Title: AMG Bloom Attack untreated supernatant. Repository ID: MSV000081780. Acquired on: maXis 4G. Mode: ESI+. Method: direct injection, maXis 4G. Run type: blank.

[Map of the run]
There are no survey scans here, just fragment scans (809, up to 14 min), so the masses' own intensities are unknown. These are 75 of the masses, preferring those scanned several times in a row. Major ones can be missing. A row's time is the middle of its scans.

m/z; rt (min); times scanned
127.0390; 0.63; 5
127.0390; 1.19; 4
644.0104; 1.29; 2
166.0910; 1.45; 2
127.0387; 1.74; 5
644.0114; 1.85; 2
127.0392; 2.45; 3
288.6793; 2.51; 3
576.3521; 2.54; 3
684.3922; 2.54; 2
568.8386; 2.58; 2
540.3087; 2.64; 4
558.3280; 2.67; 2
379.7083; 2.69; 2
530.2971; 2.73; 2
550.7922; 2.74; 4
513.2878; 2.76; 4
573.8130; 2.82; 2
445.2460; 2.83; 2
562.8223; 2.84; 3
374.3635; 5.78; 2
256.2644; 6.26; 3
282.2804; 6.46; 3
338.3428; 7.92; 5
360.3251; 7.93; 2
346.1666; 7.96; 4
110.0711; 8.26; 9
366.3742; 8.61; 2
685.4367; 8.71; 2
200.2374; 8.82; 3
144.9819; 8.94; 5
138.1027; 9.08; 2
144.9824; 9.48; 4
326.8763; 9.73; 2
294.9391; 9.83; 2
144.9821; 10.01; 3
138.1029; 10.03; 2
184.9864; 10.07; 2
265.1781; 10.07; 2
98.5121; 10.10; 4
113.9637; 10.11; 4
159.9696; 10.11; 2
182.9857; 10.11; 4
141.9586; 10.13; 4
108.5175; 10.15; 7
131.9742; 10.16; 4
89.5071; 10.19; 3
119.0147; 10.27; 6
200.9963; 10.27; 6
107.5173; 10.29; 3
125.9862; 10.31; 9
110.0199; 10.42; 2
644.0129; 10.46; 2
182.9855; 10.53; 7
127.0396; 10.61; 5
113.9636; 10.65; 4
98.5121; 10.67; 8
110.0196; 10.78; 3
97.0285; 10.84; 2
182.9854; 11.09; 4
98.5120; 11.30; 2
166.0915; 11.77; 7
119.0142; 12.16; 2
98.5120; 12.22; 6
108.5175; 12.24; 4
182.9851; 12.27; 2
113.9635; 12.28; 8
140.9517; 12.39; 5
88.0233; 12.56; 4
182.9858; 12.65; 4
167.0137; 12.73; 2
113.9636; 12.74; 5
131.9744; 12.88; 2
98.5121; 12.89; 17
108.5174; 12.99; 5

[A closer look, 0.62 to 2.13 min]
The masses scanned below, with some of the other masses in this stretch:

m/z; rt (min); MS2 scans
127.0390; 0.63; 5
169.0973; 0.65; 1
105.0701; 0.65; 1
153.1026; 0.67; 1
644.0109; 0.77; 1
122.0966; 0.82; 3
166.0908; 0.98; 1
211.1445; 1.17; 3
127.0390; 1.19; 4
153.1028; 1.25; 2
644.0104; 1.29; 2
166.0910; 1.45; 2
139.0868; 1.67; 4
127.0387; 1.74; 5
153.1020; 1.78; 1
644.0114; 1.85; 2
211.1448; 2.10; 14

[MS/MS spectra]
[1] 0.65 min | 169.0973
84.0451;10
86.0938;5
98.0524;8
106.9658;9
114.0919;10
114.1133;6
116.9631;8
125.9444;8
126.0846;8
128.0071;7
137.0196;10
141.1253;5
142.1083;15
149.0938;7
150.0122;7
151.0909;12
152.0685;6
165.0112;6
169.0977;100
Tentative composition C8H13N2O2+.

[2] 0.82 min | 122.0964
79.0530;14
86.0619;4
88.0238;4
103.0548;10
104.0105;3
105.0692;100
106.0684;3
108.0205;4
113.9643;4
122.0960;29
Tentative composition C8H12N+. A better scan would help confirm this. Estimated probability 0.82.
Annotated peaks:
122.0960: precursor
105.0692: C8H9+ (loss of NH3)

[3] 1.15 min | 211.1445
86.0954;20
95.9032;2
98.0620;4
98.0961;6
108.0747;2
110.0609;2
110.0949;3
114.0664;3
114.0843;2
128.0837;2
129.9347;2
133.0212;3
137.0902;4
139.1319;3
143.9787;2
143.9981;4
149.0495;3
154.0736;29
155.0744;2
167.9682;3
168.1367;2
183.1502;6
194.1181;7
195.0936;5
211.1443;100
Ion formula C11H19N2O2+; adduct and structure open. Estimated probability 0.97.
Chance of each structure for C11H18N2O2 [M+H]+:
11% Cyclo(proline-leucine), CC(C)CC1NC(=O)C2CCCN2C1=O
4% CCC(C)C1NC(=O)CCC2COC1=N2
4% CCCCC1NC(=O)C2CCCN2C1=O
81% not listed
Annotated peaks:
211.1443: precursor
194.1181: C11H16NO2+ (loss of NH3)
183.1502: C10H19N2O+ (loss of CO)
154.0736: C7H10N2O2+•
110.0609: C6H8NO+
98.0961: C6H12N+
86.0954: C5H12N+

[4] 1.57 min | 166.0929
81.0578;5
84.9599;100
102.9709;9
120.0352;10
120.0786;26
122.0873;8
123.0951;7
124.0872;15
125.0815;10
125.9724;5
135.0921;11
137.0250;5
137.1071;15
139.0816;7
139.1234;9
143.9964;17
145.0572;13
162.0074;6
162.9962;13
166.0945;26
No confident formula. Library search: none.

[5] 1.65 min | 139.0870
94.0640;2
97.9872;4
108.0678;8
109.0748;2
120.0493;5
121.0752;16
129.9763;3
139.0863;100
Ion C7H11N2O+, likely [M+H]+ of C7H10N2O; structure open. A better scan would help confirm this. Estimated probability 0.87.
Chance of each structure for C7H10N2O [M+H]+:
27% 2-(3-methylpyrazin-2-yl)ethanol, Cc1nccnc1CCO
19% 2-(6-methylpyrazin-2-yl)ethanol, Cc1cncc(CCO)n1
4% 2-(5-methylpyrazin-2-yl)ethanol, Cc1cnc(CCO)cn1
3% 3-(2-methyl-1H-imidazol-5-yl)prop-2-en-1-ol, Cc1ncc(C=CCO)[nH]1
47% not listed
Annotated peaks:
139.0863: precursor
121.0752: C7H9N2+ (loss of H2O)
108.0678: C6H8N2+•

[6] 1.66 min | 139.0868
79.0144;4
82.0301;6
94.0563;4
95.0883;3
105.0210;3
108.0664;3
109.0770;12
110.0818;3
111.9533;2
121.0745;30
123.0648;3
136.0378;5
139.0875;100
Ion formula C7H11N2O+; adduct and structure open. A better scan would help confirm this.

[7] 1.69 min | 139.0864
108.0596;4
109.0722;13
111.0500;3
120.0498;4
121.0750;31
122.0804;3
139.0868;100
Tentative composition C7H11N2O+. A better scan would help confirm this.

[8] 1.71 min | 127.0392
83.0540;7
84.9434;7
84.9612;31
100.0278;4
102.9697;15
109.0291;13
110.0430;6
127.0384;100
Tentative composition C6H7O3+.

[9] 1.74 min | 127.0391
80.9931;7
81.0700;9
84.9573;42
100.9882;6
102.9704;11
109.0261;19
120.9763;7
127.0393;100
Reads as inorganic or metal-containing ion. Estimated probability 0.80.

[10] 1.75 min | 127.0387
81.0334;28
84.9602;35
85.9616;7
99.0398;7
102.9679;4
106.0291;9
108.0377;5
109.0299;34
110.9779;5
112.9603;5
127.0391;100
Tentative composition C6H7O3+. A better scan would help confirm this.

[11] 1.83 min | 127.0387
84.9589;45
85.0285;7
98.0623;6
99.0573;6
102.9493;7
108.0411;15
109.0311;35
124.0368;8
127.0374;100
Mass differences fit C2H2O to 85.0285. Low-mass fragments fit 85.0285 C4H5O2+. No confident formula. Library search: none.

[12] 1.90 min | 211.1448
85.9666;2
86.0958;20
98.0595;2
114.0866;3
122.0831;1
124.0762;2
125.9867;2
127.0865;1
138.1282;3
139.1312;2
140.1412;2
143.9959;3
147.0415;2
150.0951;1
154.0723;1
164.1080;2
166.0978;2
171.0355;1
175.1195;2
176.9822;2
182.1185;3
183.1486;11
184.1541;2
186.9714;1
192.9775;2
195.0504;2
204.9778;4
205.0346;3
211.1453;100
Ion C11H19N2O2+, likely [M+H]+ of C11H18N2O2; structure open. Estimated probability 0.73.
Chance of each structure for C11H18N2O2 [M+H]+:
9% Cyclo(proline-leucine), CC(C)CC1NC(=O)C2CCCN2C1=O
3% CCCCC1NC(=O)C2CCCN2C1=O
88% not listed
Annotated peaks:
211.1453: precursor
183.1486: C10H19N2O+ (loss of CO)
182.1185: C10H16NO2+ (loss of CH3N)
164.1080: C10H14NO+ (loss of CH5NO)
138.1282: C9H16N+ (loss of C2H3NO2)
127.0865: C6H11N2O+ (loss of C5H8O)
124.0762: C7H10NO+ (loss of C4H9NO)
98.0595: C5H8NO+
86.0958: C5H12N+

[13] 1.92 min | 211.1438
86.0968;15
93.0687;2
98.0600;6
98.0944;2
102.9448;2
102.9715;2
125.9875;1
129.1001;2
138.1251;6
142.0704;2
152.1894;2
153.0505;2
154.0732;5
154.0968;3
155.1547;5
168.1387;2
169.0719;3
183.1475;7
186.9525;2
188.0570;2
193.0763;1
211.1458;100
[M+H]+ of C11H18N2O2; a weak lead is Cyclo(proline-leucine), CC(C)CC1NC(=O)C2CCCN2C1=O or something close to it.

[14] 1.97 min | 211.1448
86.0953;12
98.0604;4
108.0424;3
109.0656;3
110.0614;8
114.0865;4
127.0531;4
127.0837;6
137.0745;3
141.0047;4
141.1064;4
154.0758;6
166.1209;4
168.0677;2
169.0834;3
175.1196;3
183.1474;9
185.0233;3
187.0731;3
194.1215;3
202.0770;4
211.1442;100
Ion formula C11H19N2O2+; adduct and structure open.

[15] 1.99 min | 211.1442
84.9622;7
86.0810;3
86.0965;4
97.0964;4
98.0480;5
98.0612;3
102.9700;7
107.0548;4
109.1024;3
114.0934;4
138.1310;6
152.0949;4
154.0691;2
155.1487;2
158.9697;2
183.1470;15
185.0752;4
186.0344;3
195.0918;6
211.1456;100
Tentative composition C11H19N2O2+.

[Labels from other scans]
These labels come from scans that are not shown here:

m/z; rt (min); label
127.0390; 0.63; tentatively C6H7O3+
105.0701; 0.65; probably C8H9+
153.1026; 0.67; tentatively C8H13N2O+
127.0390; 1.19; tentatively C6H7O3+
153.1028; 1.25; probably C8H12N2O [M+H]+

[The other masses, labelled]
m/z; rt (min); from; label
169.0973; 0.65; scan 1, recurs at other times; tentatively C8H13N2O2+ (perhaps background, or a peak's tail)
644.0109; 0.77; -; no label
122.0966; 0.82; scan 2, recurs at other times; tentatively C8H12N+ (perhaps background, or a peak's tail)
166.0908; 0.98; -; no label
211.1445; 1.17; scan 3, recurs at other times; C11H19N2O2+ (perhaps background, or a peak's tail)
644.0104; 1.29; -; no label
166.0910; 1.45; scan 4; no label
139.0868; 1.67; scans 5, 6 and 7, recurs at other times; probably C7H10N2O [M+H]+ (perhaps background, or a peak's tail)
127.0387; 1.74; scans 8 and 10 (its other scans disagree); tentatively C6H7O3+
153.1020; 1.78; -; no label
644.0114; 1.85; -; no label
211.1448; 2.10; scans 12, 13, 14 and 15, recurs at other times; tentatively Cyclo(proline-leucine) or an isomer, C11H18N2O2 [M+H]+ (perhaps background, or a peak's tail)